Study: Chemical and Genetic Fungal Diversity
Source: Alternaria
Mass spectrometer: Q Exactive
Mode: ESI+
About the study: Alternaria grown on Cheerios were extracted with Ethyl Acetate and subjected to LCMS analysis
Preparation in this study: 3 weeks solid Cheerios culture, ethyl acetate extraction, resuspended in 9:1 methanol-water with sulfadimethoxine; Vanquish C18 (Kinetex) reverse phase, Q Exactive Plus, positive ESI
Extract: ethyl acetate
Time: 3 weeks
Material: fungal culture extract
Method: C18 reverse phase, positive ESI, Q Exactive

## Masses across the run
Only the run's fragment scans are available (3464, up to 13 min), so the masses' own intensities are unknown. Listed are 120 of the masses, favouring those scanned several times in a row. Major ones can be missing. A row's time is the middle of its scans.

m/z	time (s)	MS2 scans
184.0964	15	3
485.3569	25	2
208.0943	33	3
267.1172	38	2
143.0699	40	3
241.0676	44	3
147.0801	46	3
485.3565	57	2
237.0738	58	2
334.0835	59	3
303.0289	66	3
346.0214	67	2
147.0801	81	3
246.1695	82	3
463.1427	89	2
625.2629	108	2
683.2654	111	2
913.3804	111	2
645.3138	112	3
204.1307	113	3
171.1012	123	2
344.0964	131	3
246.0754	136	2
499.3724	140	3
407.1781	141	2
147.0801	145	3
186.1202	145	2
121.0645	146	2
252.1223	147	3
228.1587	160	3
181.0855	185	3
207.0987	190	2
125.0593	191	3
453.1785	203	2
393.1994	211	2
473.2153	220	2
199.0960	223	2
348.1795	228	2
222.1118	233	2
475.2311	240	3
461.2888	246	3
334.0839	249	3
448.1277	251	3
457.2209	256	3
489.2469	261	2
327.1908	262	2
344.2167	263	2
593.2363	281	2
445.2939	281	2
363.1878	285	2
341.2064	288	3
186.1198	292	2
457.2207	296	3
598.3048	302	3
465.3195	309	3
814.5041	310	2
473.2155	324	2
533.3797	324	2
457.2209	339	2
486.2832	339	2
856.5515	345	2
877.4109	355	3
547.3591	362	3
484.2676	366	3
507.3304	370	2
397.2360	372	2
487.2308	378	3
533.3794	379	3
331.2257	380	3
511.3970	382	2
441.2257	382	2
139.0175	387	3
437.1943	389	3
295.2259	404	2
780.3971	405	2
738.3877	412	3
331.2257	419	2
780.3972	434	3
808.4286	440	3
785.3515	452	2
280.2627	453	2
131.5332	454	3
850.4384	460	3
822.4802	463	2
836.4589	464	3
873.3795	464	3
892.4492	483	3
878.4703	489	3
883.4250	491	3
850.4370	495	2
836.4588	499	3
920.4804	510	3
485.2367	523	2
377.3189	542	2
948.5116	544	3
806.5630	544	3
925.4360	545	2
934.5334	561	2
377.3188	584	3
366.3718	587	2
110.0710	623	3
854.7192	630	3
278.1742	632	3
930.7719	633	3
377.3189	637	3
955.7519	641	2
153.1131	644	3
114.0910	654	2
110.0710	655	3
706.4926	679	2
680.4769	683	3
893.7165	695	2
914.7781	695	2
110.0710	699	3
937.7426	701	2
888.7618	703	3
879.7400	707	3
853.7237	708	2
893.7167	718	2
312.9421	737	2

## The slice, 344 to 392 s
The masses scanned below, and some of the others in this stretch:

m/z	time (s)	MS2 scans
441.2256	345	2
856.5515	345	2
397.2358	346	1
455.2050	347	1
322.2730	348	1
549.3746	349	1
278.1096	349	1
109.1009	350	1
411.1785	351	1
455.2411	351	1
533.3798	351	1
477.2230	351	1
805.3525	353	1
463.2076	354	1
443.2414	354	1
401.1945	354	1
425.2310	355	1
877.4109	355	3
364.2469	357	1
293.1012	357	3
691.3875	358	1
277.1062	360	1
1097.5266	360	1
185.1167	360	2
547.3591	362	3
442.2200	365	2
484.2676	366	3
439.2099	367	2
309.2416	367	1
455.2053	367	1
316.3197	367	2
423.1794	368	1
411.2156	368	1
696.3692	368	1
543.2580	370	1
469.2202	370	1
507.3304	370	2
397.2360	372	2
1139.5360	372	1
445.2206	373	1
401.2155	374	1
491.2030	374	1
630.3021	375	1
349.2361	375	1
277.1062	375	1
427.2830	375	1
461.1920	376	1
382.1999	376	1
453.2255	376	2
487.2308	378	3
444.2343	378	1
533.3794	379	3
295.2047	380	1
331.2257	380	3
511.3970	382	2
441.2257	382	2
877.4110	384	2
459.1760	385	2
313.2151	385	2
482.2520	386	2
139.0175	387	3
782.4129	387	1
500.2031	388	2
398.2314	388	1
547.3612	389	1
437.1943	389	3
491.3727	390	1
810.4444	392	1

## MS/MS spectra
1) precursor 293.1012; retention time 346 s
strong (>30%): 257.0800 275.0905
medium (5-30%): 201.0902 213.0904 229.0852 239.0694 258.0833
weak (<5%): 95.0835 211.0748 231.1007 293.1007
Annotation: [M+H]+ of C15H16O6. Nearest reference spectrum Altenuene, COc1cc(O)c2c(c1)C1=CC(O)C(O)CC1(C)OC2=O; the fit is partial, so an isomer is as likely.
Peak formulas, by exact mass:
201.0902 C13H13O2+ (C2H4O4 lost)
211.0748 C14H11O2+
213.0904 C14H13O2+ (CH4O4 lost)
229.0852 C14H13O3+ (CH2O2 + H2O lost)
231.1007 C14H15O3+ (CH2O3 lost)
239.0694 C15H11O3+ (3 H2O lost)
257.0800 C15H13O4+ (2 H2O lost)
275.0905 C15H15O5+ (H2O lost)
293.1007 C15H17O6+ (precursor)

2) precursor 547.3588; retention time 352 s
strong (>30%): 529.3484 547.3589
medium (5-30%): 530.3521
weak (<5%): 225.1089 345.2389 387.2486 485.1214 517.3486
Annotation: C30H52NaO7+; most likely C30H52O7 as [M+Na]+. No structure assigned.
Peak formulas, by exact mass:
225.1089 C10H18NaO4+
345.2389 C20H34NaO3+
387.2486 C22H36NaO4+
517.3486 C29H50NaO6+ (CH2O lost)
529.3484 C30H50NaO6+ (H2O lost)
547.3589 C30H52NaO7+ (precursor)

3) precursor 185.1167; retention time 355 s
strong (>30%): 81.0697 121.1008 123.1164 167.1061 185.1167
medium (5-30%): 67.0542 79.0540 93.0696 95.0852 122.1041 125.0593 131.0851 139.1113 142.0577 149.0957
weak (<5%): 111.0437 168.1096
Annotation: C10H17O3+; most likely C10H16O3 as [M+H]+. No structure assigned.
Peak formulas, by exact mass:
67.0542 C5H7+
79.0540 C6H7+
81.0697 C6H9+
93.0696 C7H9+ (C3H8O3 lost)
95.0852 C7H11+ (C3H6O3 lost)
111.0437 C6H7O2+ (C4H10O lost)
121.1008 C9H13+ (CH2O2 + H2O lost)
123.1164 C9H15+ (CH2O3 lost)
125.0593 C7H9O2+ (C3H8O lost)
131.0851 C10H11+ (3 H2O lost)
139.1113 C9H15O+ (CH2O2 lost)
149.0957 C10H13O+ (2 H2O lost)
167.1061 C10H15O2+ (H2O lost)
185.1167 C10H17O3+ (precursor)

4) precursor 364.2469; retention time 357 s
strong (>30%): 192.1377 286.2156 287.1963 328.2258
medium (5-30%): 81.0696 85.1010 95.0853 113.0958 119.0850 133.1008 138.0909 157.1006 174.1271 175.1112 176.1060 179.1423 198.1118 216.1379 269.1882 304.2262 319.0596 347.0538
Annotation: Ion formula C21H34NO4+; adduct and structure open.
Peak formulas, by exact mass:
81.0696 C6H9+
85.1010 C6H13+
95.0853 C7H11+
113.0958 C7H13O+
119.0850 C9H11+
133.1008 C10H13+
138.0909 C8H12NO+
157.1006 C12H13+
174.1271 C12H16N+
175.1112 C12H15O+
176.1060 C11H14NO+
179.1423 C12H19O+
192.1377 C12H18NO+
198.1118 C10H16NO3+
216.1379 C14H18NO+
269.1882 C19H25O+
286.2156 C19H28NO+ (C2H6O3 lost)
304.2262 C19H30NO2+ (C2H4O2 lost)
328.2258 C21H30NO2+ (2 H2O lost)

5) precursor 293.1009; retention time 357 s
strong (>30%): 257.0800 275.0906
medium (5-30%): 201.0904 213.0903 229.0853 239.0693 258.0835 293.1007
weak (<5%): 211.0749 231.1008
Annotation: Putatively Altenuene (C15H16O6, [M+H]+): COc1cc(O)c2c(c1)C1=CC(O)C(O)CC1(C)OC2=O.
Peak formulas, by exact mass:
201.0904 C13H13O2+ (C2H4O4 lost)
211.0749 C14H11O2+
213.0903 C14H13O2+ (CH4O4 lost)
229.0853 C14H13O3+ (CH2O2 + H2O lost)
231.1008 C14H15O3+ (CH2O3 lost)
239.0693 C15H11O3+ (3 H2O lost)
257.0800 C15H13O4+ (2 H2O lost)
275.0906 C15H15O5+ (H2O lost)
293.1007 C15H17O6+ (precursor)

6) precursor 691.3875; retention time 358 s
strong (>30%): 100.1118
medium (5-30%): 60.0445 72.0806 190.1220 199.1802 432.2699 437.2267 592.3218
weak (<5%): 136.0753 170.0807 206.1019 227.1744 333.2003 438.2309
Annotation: C35H55N4O10+; most likely C35H54N4O10 as [M+H]+. No structure assigned.
Peak formulas, by exact mass:
60.0445 C2H6NO+
72.0806 C4H10N+
100.1118 C6H14N+
136.0753 C8H10NO+
170.0807 C8H12NO3+
190.1220 C12H16NO+
199.1802 C11H23N2O+
206.1019 C8H16NO5+
227.1744 C12H23N2O2+
333.2003 C15H29N2O6+
432.2699 C20H38N3O7+
437.2267 C22H33N2O7+
592.3218 C30H46N3O9+ (C5H9NO lost)

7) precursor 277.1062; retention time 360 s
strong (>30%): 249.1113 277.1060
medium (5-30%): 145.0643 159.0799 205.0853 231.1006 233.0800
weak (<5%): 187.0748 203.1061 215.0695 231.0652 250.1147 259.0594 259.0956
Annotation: Ion formula C15H17O5+; adduct and structure open.
Peak formulas, by exact mass:
145.0643 C10H9O+
159.0799 C11H11O+
187.0748 C12H11O2+ (C3H6O3 lost)
203.1061 C13H15O2+ (C2H2O3 lost)
205.0853 C12H13O3+ (C3H4O2 lost)
215.0695 C13H11O3+ (C2H6O2 lost)
231.0652 C13H11O4+ (C2H6O lost)
231.1006 C14H15O3+ (CH2O2 lost)
233.0800 C13H13O4+ (C2H4O lost)
249.1113 C14H17O4+ (CO lost)
259.0956 C15H15O4+ (H2O lost)
277.1060 C15H17O5+ (precursor)

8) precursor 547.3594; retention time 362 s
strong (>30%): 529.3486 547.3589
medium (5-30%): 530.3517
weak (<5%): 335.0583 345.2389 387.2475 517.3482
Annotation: C30H52NaO7+; most likely C30H52O7 as [M+Na]+. No structure assigned.
Peak formulas, by exact mass:
345.2389 C20H34NaO3+
517.3482 C29H50NaO6+ (CH2O lost)
529.3486 C30H50NaO6+ (H2O lost)
547.3589 C30H52NaO7+ (precursor)

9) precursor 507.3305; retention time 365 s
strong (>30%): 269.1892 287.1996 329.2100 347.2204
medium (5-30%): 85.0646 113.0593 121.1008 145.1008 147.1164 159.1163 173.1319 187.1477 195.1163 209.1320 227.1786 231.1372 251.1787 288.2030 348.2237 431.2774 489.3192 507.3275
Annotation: Ion formula C29H47O7+; adduct and structure open.
Peak formulas, by exact mass:
85.0646 C5H9O+
113.0593 C6H9O2+
121.1008 C9H13+
145.1008 C11H13+
147.1164 C11H15+
159.1163 C12H15+
173.1319 C13H17+
187.1477 C14H19+
195.1163 C15H15+
209.1320 C16H17+
227.1786 C17H23+
231.1372 C15H19O2+
251.1787 C19H23+
269.1892 C19H25O+
287.1996 C19H27O2+
329.2100 C21H29O3+
347.2204 C21H31O4+
431.2774 C26H39O5+ (C3H8O2 lost)
489.3192 C29H45O6+ (H2O lost)
507.3275 C29H47O7+ (precursor)

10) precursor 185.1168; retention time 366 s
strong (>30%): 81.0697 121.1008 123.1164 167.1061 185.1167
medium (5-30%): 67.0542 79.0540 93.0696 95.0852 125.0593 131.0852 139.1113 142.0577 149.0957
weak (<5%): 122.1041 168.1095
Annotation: C10H17O3+; most likely C10H16O3 as [M+H]+. No structure assigned.
Peak formulas, by exact mass:
67.0542 C5H7+
79.0540 C6H7+
81.0697 C6H9+
93.0696 C7H9+ (C3H8O3 lost)
95.0852 C7H11+ (C3H6O3 lost)
121.1008 C9H13+ (CH2O2 + H2O lost)
123.1164 C9H15+ (CH2O3 lost)
125.0593 C7H9O2+ (C3H8O lost)
131.0852 C10H11+ (3 H2O lost)
139.1113 C9H15O+ (CH2O2 lost)
149.0957 C10H13O+ (2 H2O lost)
167.1061 C10H15O2+ (H2O lost)
185.1167 C10H17O3+ (precursor)

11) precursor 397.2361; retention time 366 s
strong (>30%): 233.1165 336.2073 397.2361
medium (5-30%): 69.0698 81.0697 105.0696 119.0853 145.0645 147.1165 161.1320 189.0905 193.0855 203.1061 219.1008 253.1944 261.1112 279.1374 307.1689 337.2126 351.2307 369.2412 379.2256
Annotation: Ion formula C25H33O4+; adduct and structure open.
Peak formulas, by exact mass:
69.0698 C5H9+
81.0697 C6H9+
105.0696 C8H9+
119.0853 C9H11+
145.0645 C10H9O+
147.1165 C11H15+
161.1320 C12H17+
189.0905 C12H13O2+
193.0855 C11H13O3+
203.1061 C13H15O2+
219.1008 C13H15O3+
233.1165 C14H17O3+
253.1944 C19H25+
261.1112 C15H17O4+
279.1374 C19H19O2+
307.1689 C21H23O2+ (C4H10O2 lost)
336.2073 C23H28O2+•
351.2307 C24H31O2+ (CH2O2 lost)
369.2412 C24H33O3+ (CO lost)
379.2256 C25H31O3+ (H2O lost)
397.2361 C25H33O4+ (precursor)

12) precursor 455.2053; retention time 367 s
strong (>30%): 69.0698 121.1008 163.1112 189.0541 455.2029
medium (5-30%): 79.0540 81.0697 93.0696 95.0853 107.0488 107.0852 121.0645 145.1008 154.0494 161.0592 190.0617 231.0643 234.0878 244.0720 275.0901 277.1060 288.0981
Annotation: Ion formula C26H31O7+; adduct and structure open.
Peak formulas, by exact mass:
69.0698 C5H9+
79.0540 C6H7+
81.0697 C6H9+
93.0696 C7H9+
95.0853 C7H11+
107.0488 C7H7O+
107.0852 C8H11+
121.0645 C8H9O+
121.1008 C9H13+
145.1008 C11H13+
161.0592 C10H9O2+
163.1112 C11H15O+
189.0541 C11H9O3+
190.0617 C11H10O3+•
231.0643 C13H11O4+
234.0878 C13H14O4+•
244.0720 C14H12O4+•
275.0901 C15H15O5+
277.1060 C15H17O5+
288.0981 C16H16O5+•
455.2029 C26H31O7+ (precursor)

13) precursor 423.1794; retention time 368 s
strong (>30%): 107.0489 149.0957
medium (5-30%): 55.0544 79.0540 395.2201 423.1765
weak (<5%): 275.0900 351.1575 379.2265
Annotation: Ion formula C25H27O6+; adduct and structure open.
Peak formulas, by exact mass:
55.0544 C4H7+
79.0540 C6H7+
107.0489 C7H7O+
149.0957 C10H13O+
275.0900 C15H15O5+
351.1575 C22H23O4+ (C3H4O2 lost)
423.1765 C25H27O6+ (precursor)

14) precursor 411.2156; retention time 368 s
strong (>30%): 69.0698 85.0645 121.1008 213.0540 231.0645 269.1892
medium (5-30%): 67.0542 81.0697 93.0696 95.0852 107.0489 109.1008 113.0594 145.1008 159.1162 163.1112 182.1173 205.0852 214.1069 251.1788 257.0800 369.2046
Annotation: Best ion formula, uncertain: C25H31O5+.
Peak formulas, by exact mass:
67.0542 C5H7+
69.0698 C5H9+
81.0697 C6H9+
85.0645 C5H9O+
93.0696 C7H9+
95.0852 C7H11+
107.0489 C7H7O+
109.1008 C8H13+
113.0594 C6H9O2+
121.1008 C9H13+
145.1008 C11H13+
159.1162 C12H15+
163.1112 C11H15O+
205.0852 C12H13O3+
213.0540 C13H9O3+
231.0645 C13H11O4+
251.1788 C19H23+
257.0800 C15H13O4+
269.1892 C19H25O+
369.2046 C23H29O4+ (C2H2O lost)

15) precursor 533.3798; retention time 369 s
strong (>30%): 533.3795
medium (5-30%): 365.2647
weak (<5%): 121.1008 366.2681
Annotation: Ion formula C30H54NaO6+; adduct and structure open.
Peak formulas, by exact mass:
121.1008 C9H13+
365.2647 C20H38NaO4+
533.3795 C30H54NaO6+ (precursor)
Ranked candidates for C30H54O6 [M+Na]+:
CC(C)CCCC(C)(O)C1CCC(C)(C2CCC(C3(C)CCC(C4(C)CCC(C(C)(C)O)O4)O3)O2)O1 (in silico): 0.10
ekeberin D4, CC(=CCCC=C(C)CCC(O)C1(C)CCC(C(C)(C)O)O1)CCC(O)C1(C)CCC(C(C)(C)O)O1: 0.05
CC(CCCC(C)(O)C1CCC(C2(C)CCC(C3(C)CCC(C(C)(C)O)O3)O2)O1)CCC1OC1(C)C (in silico): 0.03
something else: 0.82

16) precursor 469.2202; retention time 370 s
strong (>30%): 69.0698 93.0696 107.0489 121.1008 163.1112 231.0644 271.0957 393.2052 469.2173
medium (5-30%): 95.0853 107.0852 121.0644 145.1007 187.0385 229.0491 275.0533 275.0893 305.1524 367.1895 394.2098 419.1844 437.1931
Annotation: Ion formula C27H33O7+; adduct and structure open.
Peak formulas, by exact mass:
69.0698 C5H9+
93.0696 C7H9+
95.0853 C7H11+
107.0489 C7H7O+
107.0852 C8H11+
121.0644 C8H9O+
121.1008 C9H13+
145.1007 C11H13+
163.1112 C11H15O+
187.0385 C11H7O3+
229.0491 C13H9O4+
231.0644 C13H11O4+
271.0957 C16H15O4+
275.0533 C14H11O6+
305.1524 C21H21O2+
367.1895 C23H27O4+
393.2052 C25H29O4+ (C2H4O3 lost)
419.1844 C26H27O5+
437.1931 C26H29O6+ (CH4O lost)
469.2173 C27H33O7+ (precursor)

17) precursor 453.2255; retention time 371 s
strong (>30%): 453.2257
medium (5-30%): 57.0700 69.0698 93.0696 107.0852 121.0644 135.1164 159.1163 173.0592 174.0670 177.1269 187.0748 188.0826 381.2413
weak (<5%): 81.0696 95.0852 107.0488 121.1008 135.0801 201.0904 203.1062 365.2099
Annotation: Best ion formula, uncertain: C27H33O6+.
Peak formulas, by exact mass:
57.0700 C4H9+
69.0698 C5H9+
81.0696 C6H9+
93.0696 C7H9+
95.0852 C7H11+
107.0488 C7H7O+
107.0852 C8H11+
121.0644 C8H9O+
121.1008 C9H13+
135.0801 C9H11O+
135.1164 C10H15+
159.1163 C12H15+
173.0592 C11H9O2+
174.0670 C11H10O2+•
177.1269 C12H17O+
187.0748 C12H11O2+
188.0826 C12H12O2+•
201.0904 C13H13O2+
203.1062 C13H15O2+
365.2099 C24H29O3+ (C3H4O3 lost)
381.2413 C25H33O3+ (C2O3 lost)
453.2257 C27H33O6+ (precursor)

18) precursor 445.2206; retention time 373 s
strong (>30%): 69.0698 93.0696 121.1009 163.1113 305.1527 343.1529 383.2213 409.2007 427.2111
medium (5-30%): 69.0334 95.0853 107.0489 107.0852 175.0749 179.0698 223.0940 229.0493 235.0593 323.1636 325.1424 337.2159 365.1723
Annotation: Ion formula C25H33O7+; adduct and structure open.
Peak formulas, by exact mass:
69.0334 C4H5O+
69.0698 C5H9+
93.0696 C7H9+
95.0853 C7H11+
107.0489 C7H7O+
107.0852 C8H11+
121.1009 C9H13+
163.1113 C11H15O+
175.0749 C11H11O2+
179.0698 C10H11O3+
229.0493 C13H9O4+
235.0593 C12H11O5+
323.1636 C21H23O3+
325.1424 C20H21O4+
337.2159 C23H29O2+
343.1529 C20H23O5+
383.2213 C24H31O4+ (CH2O3 lost)
409.2007 C25H29O5+ (2 H2O lost)
427.2111 C25H31O6+ (H2O lost)

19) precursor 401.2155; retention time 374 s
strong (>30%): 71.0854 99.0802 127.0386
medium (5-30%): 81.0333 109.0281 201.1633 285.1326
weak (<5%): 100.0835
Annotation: C20H33O8+; most likely C20H32O8 as [M+H]+. No structure assigned.
Peak formulas, by exact mass:
71.0854 C5H11+
81.0333 C5H5O+
99.0802 C6H11O+
109.0281 C6H5O2+
127.0386 C6H7O3+
201.1633 C15H21+
285.1326 C14H21O6+

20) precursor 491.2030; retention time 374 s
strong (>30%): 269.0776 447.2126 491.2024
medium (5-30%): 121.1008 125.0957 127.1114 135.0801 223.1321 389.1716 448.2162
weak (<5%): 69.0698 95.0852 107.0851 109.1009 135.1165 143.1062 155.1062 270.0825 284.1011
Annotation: C27H32NaO7+; most likely C27H32O7 as [M+Na]+. No structure assigned.
Peak formulas, by exact mass:
69.0698 C5H9+
95.0852 C7H11+
107.0851 C8H11+
109.1009 C8H13+
121.1008 C9H13+
125.0957 C8H13O+
127.1114 C8H15O+
135.0801 C9H11O+
135.1165 C10H15+
143.1062 C8H15O2+
155.1062 C9H15O2+
223.1321 C13H19O3+
269.0776 C14H14NaO4+
389.1716 C23H26NaO4+
447.2126 C26H32NaO5+ (CO2 lost)
491.2024 C27H32NaO7+ (precursor)

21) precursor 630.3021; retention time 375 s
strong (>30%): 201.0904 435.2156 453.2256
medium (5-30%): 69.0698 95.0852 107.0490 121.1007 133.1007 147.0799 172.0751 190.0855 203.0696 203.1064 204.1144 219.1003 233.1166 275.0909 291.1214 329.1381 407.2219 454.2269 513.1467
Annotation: Tentative formulas, best first: C30H49NO11P+, score 0.52. If C30H49NO11P+: fragments: 453.2256 C27H33O6+, 435.2156 C27H31O5+, 329.1381 C19H21O5+, 291.1214 C16H19O5+, 275.0909 C15H15O5+, 233.1166 C14H17O3+, 219.1003 C13H15O3+, 203.1064 C13H15O2+, 203.0696 C12H11O3+, 201.0904 C13H13O2+, 190.0855 C11H12NO2+, 172.0751 C11H10NO+, 147.0799 C10H11O+, 133.1007 C10H13+, 121.1007 C9H13+, 107.0490 C7H7O+, 95.0852 C7H11+, 69.0698 C5H9+. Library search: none.

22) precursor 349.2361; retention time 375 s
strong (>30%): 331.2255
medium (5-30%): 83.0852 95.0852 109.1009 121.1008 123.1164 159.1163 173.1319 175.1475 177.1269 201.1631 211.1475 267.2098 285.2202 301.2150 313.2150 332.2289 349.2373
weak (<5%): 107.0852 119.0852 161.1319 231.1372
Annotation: Level 3: related to the [M+H-H2O]+ ion of aphidicolin, CC1(CO)C(O)CCC2(C)C1CCC1CC3CC12CCC3(O)CO, with +CO (+27.9949 Da). That gives C21H33O4+. Treat the relationship as a lead only.
Peak formulas, by exact mass:
95.0852 C7H11+
107.0852 C8H11+
109.1009 C8H13+
119.0852 C9H11+
121.1008 C9H13+
123.1164 C9H15+
159.1163 C12H15+
161.1319 C12H17+
173.1319 C13H17+
175.1475 C13H19+
177.1269 C12H17O+
201.1631 C15H21+
231.1372 C15H19O2+
267.2098 C20H27+
285.2202 C20H29O+ (CH2O2 + H2O lost)
301.2150 C20H29O2+ (CH4O2 lost)
313.2150 C21H29O2+ (2 H2O lost)
331.2255 C21H31O3+ (H2O lost)
349.2373 C21H33O4+ (precursor)

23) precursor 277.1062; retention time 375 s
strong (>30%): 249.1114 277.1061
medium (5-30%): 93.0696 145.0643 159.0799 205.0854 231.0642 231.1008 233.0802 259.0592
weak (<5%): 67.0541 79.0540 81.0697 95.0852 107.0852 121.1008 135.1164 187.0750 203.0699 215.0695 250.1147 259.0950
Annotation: Best ion formula, uncertain: C15H17O5+. Possibly formed in the source.
Peak formulas, by exact mass:
67.0541 C5H7+
79.0540 C6H7+
81.0697 C6H9+
93.0696 C7H9+
95.0852 C7H11+
107.0852 C8H11+
121.1008 C9H13+
145.0643 C10H9O+
159.0799 C11H11O+
187.0750 C12H11O2+ (C3H6O3 lost)
203.0699 C12H11O3+ (C3H6O2 lost)
205.0854 C12H13O3+ (C3H4O2 lost)
215.0695 C13H11O3+ (C2H6O2 lost)
231.0642 C13H11O4+ (C2H6O lost)
231.1008 C14H15O3+ (CH2O2 lost)
233.0802 C13H13O4+ (C2H4O lost)
249.1114 C14H17O4+ (CO lost)
259.0950 C15H15O4+ (H2O lost)
277.1061 C15H17O5+ (precursor)

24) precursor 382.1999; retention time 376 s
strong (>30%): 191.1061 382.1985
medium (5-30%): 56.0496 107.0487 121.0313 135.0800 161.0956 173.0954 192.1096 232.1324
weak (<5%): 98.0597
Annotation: Ion formula C23H28NO4+; adduct and structure open.
Peak formulas, by exact mass:
56.0496 C3H6N+
98.0597 C5H8NO+
107.0487 C7H7O+
135.0800 C9H11O+
161.0956 C11H13O+
173.0954 C12H13O+
191.1061 C12H15O2+
232.1324 C14H18NO2+
382.1985 C23H28NO4+ (precursor)

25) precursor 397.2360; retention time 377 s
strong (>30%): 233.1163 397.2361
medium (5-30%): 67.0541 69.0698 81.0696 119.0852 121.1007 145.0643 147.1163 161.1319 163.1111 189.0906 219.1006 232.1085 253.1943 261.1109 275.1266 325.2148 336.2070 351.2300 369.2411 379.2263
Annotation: Ion formula C25H33O4+; adduct and structure open.
Peak formulas, by exact mass:
67.0541 C5H7+
69.0698 C5H9+
81.0696 C6H9+
119.0852 C9H11+
121.1007 C9H13+
145.0643 C10H9O+
147.1163 C11H15+
161.1319 C12H17+
163.1111 C11H15O+
189.0906 C12H13O2+
219.1006 C13H15O3+
232.1085 C14H16O3+•
233.1163 C14H17O3+
253.1943 C19H25+
261.1109 C15H17O4+
275.1266 C16H19O4+
325.2148 C22H29O2+ (C3H4O2 lost)
336.2070 C23H28O2+•
351.2300 C24H31O2+ (CH2O2 lost)
369.2411 C24H33O3+ (CO lost)
379.2263 C25H31O3+ (H2O lost)
397.2361 C25H33O4+ (precursor)

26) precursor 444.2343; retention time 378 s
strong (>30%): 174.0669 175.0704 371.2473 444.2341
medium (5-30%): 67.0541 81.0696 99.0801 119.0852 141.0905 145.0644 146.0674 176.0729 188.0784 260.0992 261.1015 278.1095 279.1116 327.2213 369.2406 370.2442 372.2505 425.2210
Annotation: Best ion formula, uncertain: C23H35NNaO6+. Another ion of the same compound would help confirm this.

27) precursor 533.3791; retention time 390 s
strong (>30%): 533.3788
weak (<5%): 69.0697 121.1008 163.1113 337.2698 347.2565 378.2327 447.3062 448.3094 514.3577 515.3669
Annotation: Best ion formula, uncertain: C30H54NaO6+.
Peak formulas, by exact mass:
69.0697 C5H9+
121.1008 C9H13+
163.1113 C11H15O+
337.2698 C19H38NaO3+
347.2565 C22H35O3+
447.3062 C25H44NaO5+ (C5H10O lost)
533.3788 C30H54NaO6+ (precursor)
Ranked candidates for C30H54O6 [M+Na]+:
ekeberin D4, CC(=CCCC=C(C)CCC(O)C1(C)CCC(C(C)(C)O)O1)CCC(O)C1(C)CCC(C(C)(C)O)O1: 0.11
something else: 0.89

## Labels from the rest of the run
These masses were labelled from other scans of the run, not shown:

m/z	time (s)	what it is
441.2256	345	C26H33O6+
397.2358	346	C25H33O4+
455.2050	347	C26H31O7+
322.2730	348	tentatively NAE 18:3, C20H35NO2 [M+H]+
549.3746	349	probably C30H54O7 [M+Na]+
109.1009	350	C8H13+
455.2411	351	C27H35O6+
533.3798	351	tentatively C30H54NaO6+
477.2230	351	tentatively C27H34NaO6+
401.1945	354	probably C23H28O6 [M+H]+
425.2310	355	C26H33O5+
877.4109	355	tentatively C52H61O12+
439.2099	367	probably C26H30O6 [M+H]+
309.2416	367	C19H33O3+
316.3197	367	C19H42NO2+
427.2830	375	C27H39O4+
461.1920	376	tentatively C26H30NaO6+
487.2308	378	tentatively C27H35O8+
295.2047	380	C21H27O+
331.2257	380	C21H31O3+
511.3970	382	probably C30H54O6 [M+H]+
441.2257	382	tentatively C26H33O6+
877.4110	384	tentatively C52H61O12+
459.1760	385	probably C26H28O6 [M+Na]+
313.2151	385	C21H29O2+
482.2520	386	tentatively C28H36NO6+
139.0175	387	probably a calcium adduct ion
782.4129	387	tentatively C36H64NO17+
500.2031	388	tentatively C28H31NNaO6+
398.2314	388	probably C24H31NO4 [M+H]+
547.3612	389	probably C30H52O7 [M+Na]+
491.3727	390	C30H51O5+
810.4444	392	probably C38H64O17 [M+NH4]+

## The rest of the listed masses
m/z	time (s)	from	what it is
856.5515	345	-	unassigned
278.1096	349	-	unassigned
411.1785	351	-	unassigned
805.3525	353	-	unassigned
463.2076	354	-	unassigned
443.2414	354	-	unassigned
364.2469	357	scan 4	C21H34NO4+
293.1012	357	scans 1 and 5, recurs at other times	putatively Altenuene, C15H16O6 [M+H]+ (perhaps background, or a peak's tail)
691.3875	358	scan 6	probably C35H54N4O10 [M+H]+
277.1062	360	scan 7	C15H17O5+
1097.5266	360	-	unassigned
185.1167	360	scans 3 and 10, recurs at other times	probably C10H16O3 [M+H]+ (perhaps background, or a peak's tail)
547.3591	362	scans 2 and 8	probably C30H52O7 [M+Na]+
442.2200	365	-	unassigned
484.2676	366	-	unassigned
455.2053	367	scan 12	C26H31O7+
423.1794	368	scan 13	C25H27O6+
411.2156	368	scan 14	tentatively C25H31O5+
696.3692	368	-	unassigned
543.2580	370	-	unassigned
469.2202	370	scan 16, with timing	probably [M+H]+ of the molecule that gives 491.2030 (C27H32O7)
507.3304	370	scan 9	C29H47O7+
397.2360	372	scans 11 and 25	C25H33O4+
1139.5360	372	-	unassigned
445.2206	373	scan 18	C25H33O7+
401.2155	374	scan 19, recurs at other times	probably C20H32O8 [M+H]+ (perhaps background, or a peak's tail)
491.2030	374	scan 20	probably C27H32O7 [M+Na]+
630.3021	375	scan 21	unassigned
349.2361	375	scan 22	C21H33O4+
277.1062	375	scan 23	tentatively C15H17O5+
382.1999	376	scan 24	C23H28NO4+
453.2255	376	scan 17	tentatively C27H33O6+
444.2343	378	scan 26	tentatively C23H35NNaO6+
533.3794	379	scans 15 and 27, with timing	probably [M+Na]+ of the molecule that gives 511.3970 (C30H54O6)
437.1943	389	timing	probably [M+H]+ of the molecule that gives 459.1760 (C26H28O6)

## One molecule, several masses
- At 374 s, 2 masses probably come from one molecule, C27H32O7: 491.2030 [M+Na]+ and 469.2202 [M+H]+.
- At 382 s, 2 masses probably come from one molecule, C30H54O6: 511.3970 [M+H]+ and 533.3794 [M+Na]+.
- At 385 s, 2 masses probably come from one molecule, C26H28O6: 459.1760 [M+Na]+ and 437.1943 [M+H]+.